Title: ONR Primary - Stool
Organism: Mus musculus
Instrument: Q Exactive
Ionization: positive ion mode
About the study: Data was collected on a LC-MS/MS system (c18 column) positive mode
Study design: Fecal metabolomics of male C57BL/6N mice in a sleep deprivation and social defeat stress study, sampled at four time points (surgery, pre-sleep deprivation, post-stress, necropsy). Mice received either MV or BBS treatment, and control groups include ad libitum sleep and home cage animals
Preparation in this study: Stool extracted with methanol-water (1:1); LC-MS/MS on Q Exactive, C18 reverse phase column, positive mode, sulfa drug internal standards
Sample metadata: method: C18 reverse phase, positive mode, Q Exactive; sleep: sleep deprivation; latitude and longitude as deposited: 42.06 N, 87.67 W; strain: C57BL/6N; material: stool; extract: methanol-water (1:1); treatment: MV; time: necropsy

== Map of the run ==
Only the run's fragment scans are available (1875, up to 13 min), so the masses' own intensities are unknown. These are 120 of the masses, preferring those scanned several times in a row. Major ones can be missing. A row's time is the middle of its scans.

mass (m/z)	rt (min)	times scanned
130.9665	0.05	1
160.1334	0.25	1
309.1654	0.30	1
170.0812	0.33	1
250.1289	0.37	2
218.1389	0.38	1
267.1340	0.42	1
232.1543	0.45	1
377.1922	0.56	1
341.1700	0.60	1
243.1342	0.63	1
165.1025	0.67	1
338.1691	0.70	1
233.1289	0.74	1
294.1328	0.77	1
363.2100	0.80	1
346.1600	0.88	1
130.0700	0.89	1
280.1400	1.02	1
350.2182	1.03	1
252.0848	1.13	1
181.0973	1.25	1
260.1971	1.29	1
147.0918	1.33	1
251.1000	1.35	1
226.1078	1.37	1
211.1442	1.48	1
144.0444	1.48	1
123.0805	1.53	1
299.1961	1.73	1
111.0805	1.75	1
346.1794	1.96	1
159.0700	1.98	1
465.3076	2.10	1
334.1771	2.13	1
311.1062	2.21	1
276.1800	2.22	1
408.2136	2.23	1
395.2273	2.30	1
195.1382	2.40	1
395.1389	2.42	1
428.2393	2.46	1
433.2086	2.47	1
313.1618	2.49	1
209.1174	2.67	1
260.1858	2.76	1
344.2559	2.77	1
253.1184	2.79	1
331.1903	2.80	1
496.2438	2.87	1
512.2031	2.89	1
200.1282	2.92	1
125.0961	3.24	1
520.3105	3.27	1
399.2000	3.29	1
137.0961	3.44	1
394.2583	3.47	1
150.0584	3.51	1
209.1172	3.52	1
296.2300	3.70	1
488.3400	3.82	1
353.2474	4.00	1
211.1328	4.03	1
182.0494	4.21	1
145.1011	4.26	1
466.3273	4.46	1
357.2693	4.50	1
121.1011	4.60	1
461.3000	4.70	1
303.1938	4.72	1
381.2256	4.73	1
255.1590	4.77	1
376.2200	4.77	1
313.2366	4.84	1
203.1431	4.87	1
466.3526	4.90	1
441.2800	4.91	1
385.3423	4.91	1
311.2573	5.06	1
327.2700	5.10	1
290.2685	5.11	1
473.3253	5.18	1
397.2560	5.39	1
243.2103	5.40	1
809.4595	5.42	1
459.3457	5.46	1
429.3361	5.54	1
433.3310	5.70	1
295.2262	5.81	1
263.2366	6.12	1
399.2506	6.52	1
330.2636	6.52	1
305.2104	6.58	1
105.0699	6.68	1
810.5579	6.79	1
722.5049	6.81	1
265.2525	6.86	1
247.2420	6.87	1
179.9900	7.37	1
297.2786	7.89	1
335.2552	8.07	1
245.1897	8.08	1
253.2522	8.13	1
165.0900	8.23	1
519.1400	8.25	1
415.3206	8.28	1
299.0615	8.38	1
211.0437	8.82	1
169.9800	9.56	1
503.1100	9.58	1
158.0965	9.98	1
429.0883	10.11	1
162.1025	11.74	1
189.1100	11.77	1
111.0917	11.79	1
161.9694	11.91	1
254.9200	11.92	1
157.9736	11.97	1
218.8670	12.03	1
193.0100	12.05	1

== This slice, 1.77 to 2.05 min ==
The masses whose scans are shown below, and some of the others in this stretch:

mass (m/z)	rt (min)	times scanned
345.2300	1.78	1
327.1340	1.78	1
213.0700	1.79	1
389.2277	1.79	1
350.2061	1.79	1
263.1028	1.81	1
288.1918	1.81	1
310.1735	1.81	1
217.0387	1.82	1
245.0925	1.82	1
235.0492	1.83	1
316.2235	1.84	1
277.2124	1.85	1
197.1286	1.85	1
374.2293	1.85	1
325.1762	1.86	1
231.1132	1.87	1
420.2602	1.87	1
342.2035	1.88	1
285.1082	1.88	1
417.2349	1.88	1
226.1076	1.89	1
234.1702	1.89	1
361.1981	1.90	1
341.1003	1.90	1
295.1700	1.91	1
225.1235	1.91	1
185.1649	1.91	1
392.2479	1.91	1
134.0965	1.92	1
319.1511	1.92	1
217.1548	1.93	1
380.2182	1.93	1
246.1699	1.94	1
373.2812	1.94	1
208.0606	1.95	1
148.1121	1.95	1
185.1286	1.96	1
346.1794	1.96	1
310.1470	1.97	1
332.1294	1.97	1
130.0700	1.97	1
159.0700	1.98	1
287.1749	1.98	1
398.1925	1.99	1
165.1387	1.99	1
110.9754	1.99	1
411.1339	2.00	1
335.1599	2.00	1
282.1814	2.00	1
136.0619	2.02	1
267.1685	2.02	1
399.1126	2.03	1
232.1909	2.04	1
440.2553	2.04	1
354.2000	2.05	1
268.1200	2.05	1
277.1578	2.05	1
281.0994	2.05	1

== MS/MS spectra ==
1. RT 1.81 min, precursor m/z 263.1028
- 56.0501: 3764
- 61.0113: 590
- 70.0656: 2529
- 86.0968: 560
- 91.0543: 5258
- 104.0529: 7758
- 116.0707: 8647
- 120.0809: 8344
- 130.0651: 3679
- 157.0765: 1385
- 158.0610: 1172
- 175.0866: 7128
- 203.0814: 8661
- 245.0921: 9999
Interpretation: [M+H]+ of C13H14N2O4; a weak lead is O=C(O)CC1NC(=O)C(Cc2ccccc2)NC1=O or something close to it. Class: Carboxylic acids and derivatives.
Assigned peaks: 56.0501 C3H6N+; 70.0656 C4H8N+; 91.0543 C7H7+; 116.0707 C5H10NO2+; 120.0809 C8H10N+; 130.0651 C9H8N+; 157.0765 C10H9N2+; 158.0610 C10H8NO+; 175.0866 C10H11N2O+ (C3H4O3 lost); 203.0814 C11H11N2O2+ (C2H4O2 lost); 245.0921 C13H13N2O3+ (H2O lost)

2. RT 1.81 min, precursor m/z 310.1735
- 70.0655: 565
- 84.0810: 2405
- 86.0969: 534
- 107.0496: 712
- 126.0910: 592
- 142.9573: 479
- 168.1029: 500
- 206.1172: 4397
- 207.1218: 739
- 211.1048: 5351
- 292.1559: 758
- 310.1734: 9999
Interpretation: Ion formula probably C13H25N3NaO4+. This scan alone may not settle the call.
Assigned peaks: 70.0655 C4H8N+; 84.0810 C5H10N+; 86.0969 C5H12N+; 107.0496 C7H7O+; 126.0910 C7H12NO+; 168.1029 C9H14NO2+; 206.1172 C12H16NO2+; 211.1048 C8H16N2NaO3+ (C5H9NO lost); 310.1734 C13H25N3NaO4+ (precursor)

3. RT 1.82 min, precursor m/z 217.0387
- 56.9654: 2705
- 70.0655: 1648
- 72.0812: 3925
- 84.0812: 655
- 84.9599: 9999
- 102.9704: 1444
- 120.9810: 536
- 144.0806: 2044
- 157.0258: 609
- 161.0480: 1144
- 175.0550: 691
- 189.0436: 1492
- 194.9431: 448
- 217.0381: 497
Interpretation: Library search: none. Formula: undetermined. Neutral losses: CO to 189.0436. Small ions: 84.0812 C5H10N+, 70.0655 C4H8N+.

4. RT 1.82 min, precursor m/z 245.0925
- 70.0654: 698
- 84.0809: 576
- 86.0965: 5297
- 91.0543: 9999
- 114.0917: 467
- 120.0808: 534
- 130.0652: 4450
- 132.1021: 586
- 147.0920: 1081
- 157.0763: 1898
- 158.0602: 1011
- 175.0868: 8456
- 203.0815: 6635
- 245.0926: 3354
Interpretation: Appears at about the same time as scan 1, and together they fit one molecule, C13H14N2O4, as [M+H]+ there and [M+H-H2O]+ here. That would make the ion C13H13N2O3+.
Assigned peaks: 70.0654 C4H8N+; 91.0543 C7H7+; 120.0808 C8H10N+; 130.0652 C9H8N+; 147.0920 C9H11N2+ (C4H2O3 lost); 157.0763 C10H9N2+ (C3H4O3 lost); 158.0602 C10H8NO+ (C3H5NO2 lost); 175.0868 C10H11N2O+ (C3H2O2 lost); 203.0815 C11H11N2O2+ (C2H2O lost); 245.0926 C13H13N2O3+ (precursor)
Possible structures for C13H12N2O3 [M+H]+ (probability): 48% 1-acetyl-3-benzylidenepiperazine-2,5-dione, CC(=O)N1CC(=O)NC(=Cc2ccccc2)C1=O; 52% not listed

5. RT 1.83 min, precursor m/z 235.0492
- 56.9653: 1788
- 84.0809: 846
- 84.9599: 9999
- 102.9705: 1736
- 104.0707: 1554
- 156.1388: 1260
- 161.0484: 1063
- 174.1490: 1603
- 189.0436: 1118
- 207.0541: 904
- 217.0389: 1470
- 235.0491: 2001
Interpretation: Reads as inorganic or metal-containing ion.

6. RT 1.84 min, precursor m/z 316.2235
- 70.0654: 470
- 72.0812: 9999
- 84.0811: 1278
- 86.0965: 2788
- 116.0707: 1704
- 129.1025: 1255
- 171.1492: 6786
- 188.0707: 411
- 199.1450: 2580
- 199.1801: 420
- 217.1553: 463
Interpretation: Likely CC(C)C(N)C(=O)NC(C(=O)NC(C(=O)O)C(C)C)C(C)C or a close isomer (C15H29N3O4, [M+H]+). Class: Polypeptides.
Assigned peaks: 70.0654 C4H8N+; 72.0812 C4H10N+; 84.0811 C5H10N+; 86.0965 C5H12N+; 116.0707 C5H10NO2+; 129.1025 C6H13N2O+; 171.1492 C9H19N2O+; 199.1450 C10H19N2O2+; 199.1801 C11H23N2O+; 217.1553 C10H21N2O3+ (C5H9NO lost)

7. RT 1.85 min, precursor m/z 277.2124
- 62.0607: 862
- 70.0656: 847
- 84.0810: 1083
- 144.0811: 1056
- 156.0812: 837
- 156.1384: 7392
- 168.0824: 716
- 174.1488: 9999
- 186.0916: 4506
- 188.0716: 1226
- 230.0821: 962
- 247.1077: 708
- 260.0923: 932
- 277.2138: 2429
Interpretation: Ion formula probably C13H29N2O4+. This scan alone may not settle the call.
Assigned peaks: 62.0607 C2H8NO+; 70.0656 C4H8N+; 84.0810 C5H10N+; 144.0811 C10H10N+; 156.1384 C9H18NO+; 174.1488 C9H20NO2+; 277.2138 C13H29N2O4+ (precursor)

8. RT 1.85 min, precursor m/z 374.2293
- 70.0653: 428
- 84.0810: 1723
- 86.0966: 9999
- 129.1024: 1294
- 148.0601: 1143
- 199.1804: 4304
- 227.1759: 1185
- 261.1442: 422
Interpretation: [M+H]+ of C17H31N3O6; a weak lead is Ile-Ile-Glu, CCC(C)C(N)C(=O)NC(C(=O)NC(CCC(=O)O)C(=O)O)C(C)CC or something close to it.
Assigned peaks: 70.0653 C4H8N+; 84.0810 C5H10N+; 86.0966 C5H12N+; 129.1024 C6H13N2O+; 148.0601 C5H10NO4+; 199.1804 C11H23N2O+; 227.1759 C12H23N2O2+; 261.1442 C11H21N2O5+
Possible structures for C17H31N3O6 [M+H]+ (probability): 17% Ile-Ile-Glu, CCC(C)C(N)C(=O)NC(C(=O)NC(CCC(=O)O)C(=O)O)C(C)CC; 10% Leu-Leu-Glu, CC(C)CC(N)C(=O)NC(CC(C)C)C(=O)NC(CCC(=O)O)C(=O)O; 7% Ile-Leu-Glu, CCC(C)C(N)C(=O)NC(CC(C)C)C(=O)NC(CCC(=O)O)C(=O)O; 5% Leu-Ile-Glu, CCC(C)C(NC(=O)C(N)CC(C)C)C(=O)NC(CCC(=O)O)C(=O)O; 61% not listed

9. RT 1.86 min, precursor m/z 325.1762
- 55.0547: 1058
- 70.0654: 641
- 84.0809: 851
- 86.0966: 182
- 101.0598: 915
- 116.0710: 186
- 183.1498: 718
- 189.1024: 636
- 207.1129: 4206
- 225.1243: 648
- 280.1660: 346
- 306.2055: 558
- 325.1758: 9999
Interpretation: Ion formula probably C16H25N2O5+. This scan alone may not settle the call.
Assigned peaks: 55.0547 C4H7+; 70.0654 C4H8N+; 84.0809 C5H10N+; 86.0966 C5H12N+; 101.0598 C5H9O2+; 116.0710 C5H10NO2+; 183.1498 C10H19N2O+; 189.1024 C11H13N2O+; 207.1129 C11H15N2O2+; 225.1243 C11H17N2O3+; 325.1758 C16H25N2O5+ (precursor)

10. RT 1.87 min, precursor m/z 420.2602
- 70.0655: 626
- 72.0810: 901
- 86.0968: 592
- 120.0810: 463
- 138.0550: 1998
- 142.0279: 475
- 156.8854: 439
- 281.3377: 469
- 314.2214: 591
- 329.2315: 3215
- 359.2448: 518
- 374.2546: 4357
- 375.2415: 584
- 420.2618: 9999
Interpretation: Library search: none. Formula: undetermined. Neutral losses: CH2O2 to 374.2546. Small ions: 138.0550 C7H8NO2+, 120.0810 C8H10N+, 86.0968 C5H12N+, 72.0810 C4H10N+, 70.0655 C4H8N+.

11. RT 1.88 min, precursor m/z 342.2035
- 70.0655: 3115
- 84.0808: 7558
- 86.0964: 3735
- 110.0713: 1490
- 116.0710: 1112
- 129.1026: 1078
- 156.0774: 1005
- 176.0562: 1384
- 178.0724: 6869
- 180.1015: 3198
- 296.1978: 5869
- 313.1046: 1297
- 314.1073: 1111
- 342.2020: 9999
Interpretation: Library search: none. Formula: undetermined. Neutral losses: CH2O2 to 296.1978. Small ions: 129.1026 C6H13N2O+, 116.0710 C5H10NO2+, 110.0713 C5H8N3+, 86.0964 C5H12N+, 84.0808 C5H10N+, 70.0655 C4H8N+.

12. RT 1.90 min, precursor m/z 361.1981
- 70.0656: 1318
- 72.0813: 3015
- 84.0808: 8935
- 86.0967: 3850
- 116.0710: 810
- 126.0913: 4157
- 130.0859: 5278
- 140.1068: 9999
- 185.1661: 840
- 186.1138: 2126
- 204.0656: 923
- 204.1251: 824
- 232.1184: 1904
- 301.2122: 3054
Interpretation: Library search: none. Formula: undetermined. Small ions: 140.1068 C8H14NO+, 126.0913 C7H12NO+, 116.0710 C5H10NO2+, 86.0967 C5H12N+, 84.0808 C5H10N+, 72.0813 C4H10N+, 70.0656 C4H8N+.

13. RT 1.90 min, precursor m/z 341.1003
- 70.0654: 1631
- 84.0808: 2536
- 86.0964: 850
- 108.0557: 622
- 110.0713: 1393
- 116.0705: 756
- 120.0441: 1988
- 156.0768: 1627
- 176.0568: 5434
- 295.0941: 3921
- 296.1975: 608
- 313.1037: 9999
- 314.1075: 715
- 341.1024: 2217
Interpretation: Ion C15H13N6O4+, likely [M+H]+ of C15H12N6O4; structure open. Class: Pteridines and derivatives.
Assigned peaks: 108.0557 C5H6N3+; 110.0713 C5H8N3+; 120.0441 C7H6NO+; 176.0568 C7H6N5O+; 295.0941 C14H11N6O2+ (CH2O2 lost); 313.1037 C14H13N6O3+ (CO lost); 341.1024 C15H13N6O4+ (precursor)
Possible structures for C15H12N6O4 [M+H]+ (probability): 44% Nc1nc2ncc(CN(C=O)c3ccc(C(=O)O)cc3)nc2c(=O)[nH]1; 12% Nc1nc2ncc(CNc3ccc(C(=O)C(=O)O)cc3)nc2c(=O)[nH]1; 3% Nc1nc2ncc(CNc3ccc(C(=O)OC=O)cc3)nc2c(=O)[nH]1 (in silico); 41% not listed

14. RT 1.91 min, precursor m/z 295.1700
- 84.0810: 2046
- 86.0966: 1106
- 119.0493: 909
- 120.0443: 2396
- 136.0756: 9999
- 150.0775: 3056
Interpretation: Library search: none. Formula: undetermined. Small ions: 150.0775 C6H8N5+, 86.0966 C5H12N+, 84.0810 C5H10N+.

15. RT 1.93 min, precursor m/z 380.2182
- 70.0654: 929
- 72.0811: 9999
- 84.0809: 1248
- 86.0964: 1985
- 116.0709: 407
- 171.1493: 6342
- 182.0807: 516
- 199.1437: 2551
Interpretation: Likely Val-Val-Tyr, CC(C)C(N)C(=O)NC(C(=O)NC(Cc1ccc(O)cc1)C(=O)O)C(C)C or a close isomer (C19H29N3O5, [M+H]+). Class: Polypeptides.
Assigned peaks: 70.0654 C4H8N+; 72.0811 C4H10N+; 84.0809 C5H10N+; 86.0964 C5H12N+; 116.0709 C5H10NO2+; 171.1493 C9H19N2O+; 182.0807 C9H12NO3+; 199.1437 C10H19N2O2+

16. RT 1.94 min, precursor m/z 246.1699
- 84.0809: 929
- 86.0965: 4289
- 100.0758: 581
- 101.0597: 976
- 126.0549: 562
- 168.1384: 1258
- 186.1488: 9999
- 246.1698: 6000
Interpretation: Ion formula C12H24NO4+; adduct and structure open. Class: Carboxylic acids and derivatives.
Assigned peaks: 84.0809 C5H10N+; 86.0965 C5H12N+; 100.0758 C5H10NO+; 101.0597 C5H9O2+; 126.0549 C6H8NO2+; 168.1384 C10H18NO+ (C2H6O3 lost); 186.1488 C10H20NO2+ (C2H4O2 lost); 246.1698 C12H24NO4+ (precursor)

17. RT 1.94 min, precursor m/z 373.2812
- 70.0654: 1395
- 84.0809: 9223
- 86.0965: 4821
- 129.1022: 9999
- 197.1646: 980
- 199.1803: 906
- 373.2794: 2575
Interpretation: [M+H]+ of C18H36N4O4; a weak lead is Leu-Lys-Leu, CC(C)CC(N)C(=O)NC(CCCCN)C(=O)NC(CC(C)C)C(=O)O or something close to it. Class: Polypeptides.
Assigned peaks: 70.0654 C4H8N+; 84.0809 C5H10N+; 86.0965 C5H12N+; 129.1022 C6H13N2O+; 197.1646 C11H21N2O+; 199.1803 C11H23N2O+; 373.2794 C18H37N4O4+ (precursor)

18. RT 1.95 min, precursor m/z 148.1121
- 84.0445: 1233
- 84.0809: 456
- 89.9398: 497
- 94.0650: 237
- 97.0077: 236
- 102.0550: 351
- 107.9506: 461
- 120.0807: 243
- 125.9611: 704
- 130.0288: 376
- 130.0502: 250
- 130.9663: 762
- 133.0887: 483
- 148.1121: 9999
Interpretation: Ion formula C10H14N+; adduct and structure open. This ion alone may not settle the call.

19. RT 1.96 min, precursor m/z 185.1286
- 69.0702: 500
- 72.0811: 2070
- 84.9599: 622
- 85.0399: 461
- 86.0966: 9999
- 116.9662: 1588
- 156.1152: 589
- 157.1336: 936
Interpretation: Ion formula C9H17N2O2+; adduct and structure open. Class: Carboxylic acids and derivatives.
Assigned peaks: 69.0702 C5H9+; 72.0811 C4H10N+; 85.0399 C3H5N2O+; 86.0966 C5H12N+ (C4H5NO2 lost); 157.1336 C8H17N2O+ (CO lost)

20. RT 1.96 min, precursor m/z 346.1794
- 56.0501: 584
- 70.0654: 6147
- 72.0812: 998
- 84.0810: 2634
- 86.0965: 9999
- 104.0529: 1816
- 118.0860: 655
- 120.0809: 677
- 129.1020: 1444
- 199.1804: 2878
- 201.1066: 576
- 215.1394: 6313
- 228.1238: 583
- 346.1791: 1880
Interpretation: Ion C15H28N3O4S+, likely [M+H]+ of C15H27N3O4S; structure open.
Assigned peaks: 56.0501 C3H6N+; 70.0654 C4H8N+; 72.0812 C4H10N+; 84.0810 C5H10N+; 86.0965 C5H12N+; 104.0529 C4H10NS+; 118.0860 C5H12NO2+; 120.0809 C8H10N+; 129.1020 C6H13N2O+; 199.1804 C11H23N2O+; 201.1066 C9H17N2OS+; 215.1394 C10H19N2O3+; 228.1238 C11H18NO4+; 346.1791 C15H28N3O4S+ (precursor)
Possible structures for C15H27N3O4S [M+H]+ (probability): 32% Met-Pro-Val, CSCCC(N)C(=O)N1CCCC1C(=O)NC(C(=O)O)C(C)C; 68% not listed

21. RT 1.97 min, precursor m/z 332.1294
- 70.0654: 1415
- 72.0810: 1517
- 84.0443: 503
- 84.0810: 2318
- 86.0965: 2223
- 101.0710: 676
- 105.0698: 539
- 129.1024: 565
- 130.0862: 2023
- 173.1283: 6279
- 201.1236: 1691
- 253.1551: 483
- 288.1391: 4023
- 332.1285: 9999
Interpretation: Ion formula probably C16H23NNaO3S+. This ion alone may not settle the call.
Assigned peaks: 70.0654 C4H8N+; 72.0810 C4H10N+; 84.0443 C4H6NO+; 84.0810 C5H10N+; 86.0965 C5H12N+; 105.0698 C8H9+; 130.0862 C6H12NO2+; 288.1391 C15H23NNaOS+ (CO2 lost); 332.1285 C16H23NNaO3S+ (precursor)

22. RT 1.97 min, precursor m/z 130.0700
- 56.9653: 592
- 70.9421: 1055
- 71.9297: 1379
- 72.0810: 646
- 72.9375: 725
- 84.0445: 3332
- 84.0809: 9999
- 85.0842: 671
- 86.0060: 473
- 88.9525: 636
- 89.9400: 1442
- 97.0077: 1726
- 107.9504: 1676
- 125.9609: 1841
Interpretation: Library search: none. Formula: undetermined. Small ions: 84.0809 C5H10N+, 72.0810 C4H10N+.

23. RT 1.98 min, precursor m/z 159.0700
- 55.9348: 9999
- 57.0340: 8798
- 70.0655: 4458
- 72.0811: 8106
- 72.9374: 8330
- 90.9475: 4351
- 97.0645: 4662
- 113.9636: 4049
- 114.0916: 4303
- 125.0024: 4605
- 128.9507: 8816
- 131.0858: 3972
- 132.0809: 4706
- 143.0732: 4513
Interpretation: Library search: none. Formula: undetermined. Small ions: 114.0916 C6H12NO+, 72.0811 C4H10N+, 70.0655 C4H8N+.

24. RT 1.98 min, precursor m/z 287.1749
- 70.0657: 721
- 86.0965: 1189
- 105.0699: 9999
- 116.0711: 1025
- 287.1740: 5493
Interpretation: Ion formula probably C17H23N2O2+.
Assigned peaks: 70.0657 C4H8N+; 86.0965 C5H12N+; 105.0699 C8H9+; 116.0711 C5H10NO2+; 287.1740 C17H23N2O2+ (precursor)

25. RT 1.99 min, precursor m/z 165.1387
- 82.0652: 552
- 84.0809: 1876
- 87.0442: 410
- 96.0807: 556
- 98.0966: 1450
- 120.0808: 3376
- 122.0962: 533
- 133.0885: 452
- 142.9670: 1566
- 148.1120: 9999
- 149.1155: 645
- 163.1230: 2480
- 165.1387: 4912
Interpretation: Ion C10H17N2+, likely [M+H]+ of C10H16N2; structure open.
Assigned peaks: 82.0652 C5H8N+ (C5H9N lost); 84.0809 C5H10N+ (C5H7N lost); 96.0807 C6H10N+ (C4H7N lost); 98.0966 C6H12N+ (C4H5N lost); 120.0808 C8H10N+ (C2H7N lost); 122.0962 C8H12N+ (C2H5N lost); 148.1120 C10H14N+ (NH3 lost); 165.1387 C10H17N2+ (precursor)
Possible structures for C10H16N2 [M+H]+ (probability): 7% 2-(1-methylpyrrol-2-yl)piperidine, Cn1cccc1C1CCCCN1; 4% 6-(pyrrolidin-2-ylidenemethyl)-2,3,4,5-tetrahydropyridine, C(=C1CCCN1)C1=NCCCC1; 89% not listed

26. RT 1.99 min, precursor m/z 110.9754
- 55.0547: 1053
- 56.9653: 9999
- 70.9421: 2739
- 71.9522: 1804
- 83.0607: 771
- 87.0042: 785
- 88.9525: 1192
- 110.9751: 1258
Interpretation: Reads as inorganic or metal-containing ion.

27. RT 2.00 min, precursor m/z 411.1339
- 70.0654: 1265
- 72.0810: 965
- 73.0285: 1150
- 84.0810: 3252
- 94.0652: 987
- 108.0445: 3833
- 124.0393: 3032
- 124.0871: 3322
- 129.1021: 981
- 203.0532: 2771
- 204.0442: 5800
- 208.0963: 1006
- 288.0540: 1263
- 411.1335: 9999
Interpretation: Ion formula probably C17H23N4O6S+.
Assigned peaks: 70.0654 C4H8N+; 72.0810 C4H10N+; 73.0285 C3H5O2+; 84.0810 C5H10N+; 94.0652 C6H8N+; 108.0445 C6H6NO+; 124.0393 C6H6NO2+; 124.0871 C6H10N3+; 129.1021 C6H13N2O+; 203.0532 C12H11OS+; 208.0963 C11H14NO3+; 288.0540 C11H14NO6S+; 411.1335 C17H23N4O6S+ (precursor)
Possible structures for C17H22N4O6S [M+H]+ (probability): 12% Cc1cc(C)nc(NS(=O)(=O)c2ccc(NC3OCC(O)C(O)C3O)cc2)n1 (in silico); 88% not listed

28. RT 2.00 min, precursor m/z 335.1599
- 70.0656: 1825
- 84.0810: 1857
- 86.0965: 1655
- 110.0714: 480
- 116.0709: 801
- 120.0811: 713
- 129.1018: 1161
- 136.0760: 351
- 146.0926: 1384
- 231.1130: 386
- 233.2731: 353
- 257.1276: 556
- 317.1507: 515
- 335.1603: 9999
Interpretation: Ion formula probably C17H23N2O5+.
Assigned peaks: 70.0656 C4H8N+; 84.0810 C5H10N+; 86.0965 C5H12N+; 116.0709 C5H10NO2+; 120.0811 C8H10N+; 129.1018 C6H13N2O+; 136.0760 C8H10NO+; 231.1130 C13H15N2O2+; 257.1276 C15H17N2O2+ (C2H6O3 lost); 317.1507 C17H21N2O4+ (H2O lost); 335.1603 C17H23N2O5+ (precursor)
Possible structures for C17H19NO5 [M+NH4]+ (probability): 13% Clivonine, CN1CCC2CC(O)C3OC(=O)c4cc5c(cc4C3C21)OCO5; 87% not listed

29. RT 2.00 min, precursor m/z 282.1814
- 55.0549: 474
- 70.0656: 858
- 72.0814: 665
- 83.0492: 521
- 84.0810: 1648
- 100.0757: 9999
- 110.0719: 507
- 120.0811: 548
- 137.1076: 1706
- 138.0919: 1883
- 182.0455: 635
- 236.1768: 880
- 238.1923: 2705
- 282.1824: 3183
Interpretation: Ion formula C14H24N3O3+; adduct and structure open.
Assigned peaks: 55.0549 C4H7+; 70.0656 C4H8N+; 72.0814 C4H10N+; 83.0492 C5H7O+; 84.0810 C5H10N+; 100.0757 C5H10NO+; 110.0719 C5H8N3+; 120.0811 C8H10N+; 137.1076 C8H13N2+; 138.0919 C8H12NO+; 236.1768 C13H22N3O+ (CH2O2 lost); 238.1923 C13H24N3O+ (CO2 lost); 282.1824 C14H24N3O3+ (precursor)

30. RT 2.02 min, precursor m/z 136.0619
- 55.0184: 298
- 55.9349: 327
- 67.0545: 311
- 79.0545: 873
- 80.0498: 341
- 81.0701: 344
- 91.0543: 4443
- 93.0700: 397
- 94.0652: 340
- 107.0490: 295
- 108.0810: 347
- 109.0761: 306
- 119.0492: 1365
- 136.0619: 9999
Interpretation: Ion formula probably C5H6N5+.

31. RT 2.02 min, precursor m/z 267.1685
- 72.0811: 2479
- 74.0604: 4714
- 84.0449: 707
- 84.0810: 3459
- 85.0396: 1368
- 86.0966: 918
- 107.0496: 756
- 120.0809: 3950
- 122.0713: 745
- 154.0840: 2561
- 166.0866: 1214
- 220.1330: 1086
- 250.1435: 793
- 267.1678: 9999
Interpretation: Ion C12H24N2NaO3+, likely [M+Na]+ of C12H24N2O3; structure open. Class: Carboxylic acids and derivatives.
Assigned peaks: 72.0811 C4H10N+; 74.0604 C3H8NO+; 84.0449 C4H6NO+; 84.0810 C5H10N+; 85.0396 C3H5N2O+; 86.0966 C5H12N+; 107.0496 C7H7O+; 120.0809 C8H10N+; 154.0840 C6H13NNaO2+; 166.0866 C9H12NO2+; 267.1678 C12H24N2NaO3+ (precursor)
Possible structures for C12H24N2O3 [M+Na]+ (probability): 20% Leucylleucine, CC(C)CC(N)C(=O)NC(CC(C)C)C(=O)O; 9% Isoleucylisoleucine, CCC(C)C(N)C(=O)NC(C(=O)O)C(C)CC; 7% H-Ile-Leu-OH, CCC(C)C(N)C(=O)NC(CC(C)C)C(=O)O; 5% H-Leu-Ile-OH, CCC(C)C(NC(=O)C(N)CC(C)C)C(=O)O; 59% not listed

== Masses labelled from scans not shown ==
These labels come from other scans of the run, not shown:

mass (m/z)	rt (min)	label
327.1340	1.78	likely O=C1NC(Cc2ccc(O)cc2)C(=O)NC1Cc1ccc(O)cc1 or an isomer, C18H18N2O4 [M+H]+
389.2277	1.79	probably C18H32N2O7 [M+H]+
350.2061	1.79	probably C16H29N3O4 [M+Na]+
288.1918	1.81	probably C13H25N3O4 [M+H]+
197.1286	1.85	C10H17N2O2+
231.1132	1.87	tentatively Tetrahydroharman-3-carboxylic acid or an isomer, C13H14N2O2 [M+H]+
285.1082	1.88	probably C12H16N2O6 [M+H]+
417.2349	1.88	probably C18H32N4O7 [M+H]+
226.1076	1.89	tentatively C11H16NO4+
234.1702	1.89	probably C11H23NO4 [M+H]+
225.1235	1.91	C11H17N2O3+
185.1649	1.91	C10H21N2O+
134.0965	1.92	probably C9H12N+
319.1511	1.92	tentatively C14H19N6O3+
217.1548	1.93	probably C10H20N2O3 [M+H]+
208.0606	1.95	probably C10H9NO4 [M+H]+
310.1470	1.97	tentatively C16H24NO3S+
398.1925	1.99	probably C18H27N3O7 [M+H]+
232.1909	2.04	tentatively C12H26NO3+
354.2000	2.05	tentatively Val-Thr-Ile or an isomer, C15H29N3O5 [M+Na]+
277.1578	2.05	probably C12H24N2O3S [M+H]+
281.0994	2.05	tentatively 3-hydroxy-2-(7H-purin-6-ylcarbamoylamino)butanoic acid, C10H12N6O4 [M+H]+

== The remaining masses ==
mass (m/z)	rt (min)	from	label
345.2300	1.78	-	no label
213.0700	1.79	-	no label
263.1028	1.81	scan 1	tentatively O=C(O)CC1NC(=O)C(Cc2ccccc2)NC1=O or an isomer, C13H14N2O4 [M+H]+
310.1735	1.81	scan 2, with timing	probably [M+Na]+ of the molecule that gives 288.1918 (C13H25N3O4)
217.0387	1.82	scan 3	no label
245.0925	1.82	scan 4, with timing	probably [M+H-H2O]+ of the molecule that gives 263.1028 (tentatively O=C(O)CC1NC(=O)C(Cc2ccccc2)NC1=O or an isomer)
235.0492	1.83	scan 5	probably an inorganic or metal-containing ion
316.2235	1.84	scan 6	likely CC(C)C(N)C(=O)NC(C(=O)NC(C(=O)O)C(C)C)C(C)C or an isomer, C15H29N3O4 [M+H]+
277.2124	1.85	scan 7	tentatively C13H29N2O4+
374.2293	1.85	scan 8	tentatively Ile-Ile-Glu or an isomer, C17H31N3O6 [M+H]+
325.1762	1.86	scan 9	tentatively C16H25N2O5+
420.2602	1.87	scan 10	no label
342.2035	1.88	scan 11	no label
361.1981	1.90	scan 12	no label
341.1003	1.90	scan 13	probably C15H12N6O4 [M+H]+
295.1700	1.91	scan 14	no label
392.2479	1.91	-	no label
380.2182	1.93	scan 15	likely Val-Val-Tyr or an isomer, C19H29N3O5 [M+H]+
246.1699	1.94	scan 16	C12H24NO4+
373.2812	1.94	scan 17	tentatively Leu-Lys-Leu or an isomer, C18H36N4O4 [M+H]+
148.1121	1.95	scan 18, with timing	probably [M+H-NH3]+ of the molecule that gives 165.1387 (C10H16N2)
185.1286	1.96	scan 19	C9H17N2O2+
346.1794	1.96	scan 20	probably C15H27N3O4S [M+H]+
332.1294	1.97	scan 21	tentatively C16H23NNaO3S+
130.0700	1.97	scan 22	no label
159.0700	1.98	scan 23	no label
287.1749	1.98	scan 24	tentatively C17H23N2O2+
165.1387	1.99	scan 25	probably C10H16N2 [M+H]+
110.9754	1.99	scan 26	probably an inorganic or metal-containing ion
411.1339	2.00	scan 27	tentatively C17H23N4O6S+
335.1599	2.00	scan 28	tentatively C17H23N2O5+
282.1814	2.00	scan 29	C14H24N3O3+
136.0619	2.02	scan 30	tentatively C5H6N5+
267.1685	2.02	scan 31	probably C12H24N2O3 [M+Na]+
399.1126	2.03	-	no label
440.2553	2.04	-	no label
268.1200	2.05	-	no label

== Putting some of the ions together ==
- At 1.81 min, 2 masses probably come from one molecule, tentatively O=C(O)CC1NC(=O)C(Cc2ccccc2)NC1=O or an isomer (C13H14N2O4): 263.1028 [M+H]+ and 245.0925 [M+H-H2O]+.
- At 1.81 min, 2 masses probably come from one molecule, C13H25N3O4: 288.1918 [M+H]+ and 310.1735 [M+Na]+.
- At 1.99 min, 2 masses probably come from one molecule, C10H16N2: 165.1387 [M+H]+ and 148.1121 [M+H-NH3]+.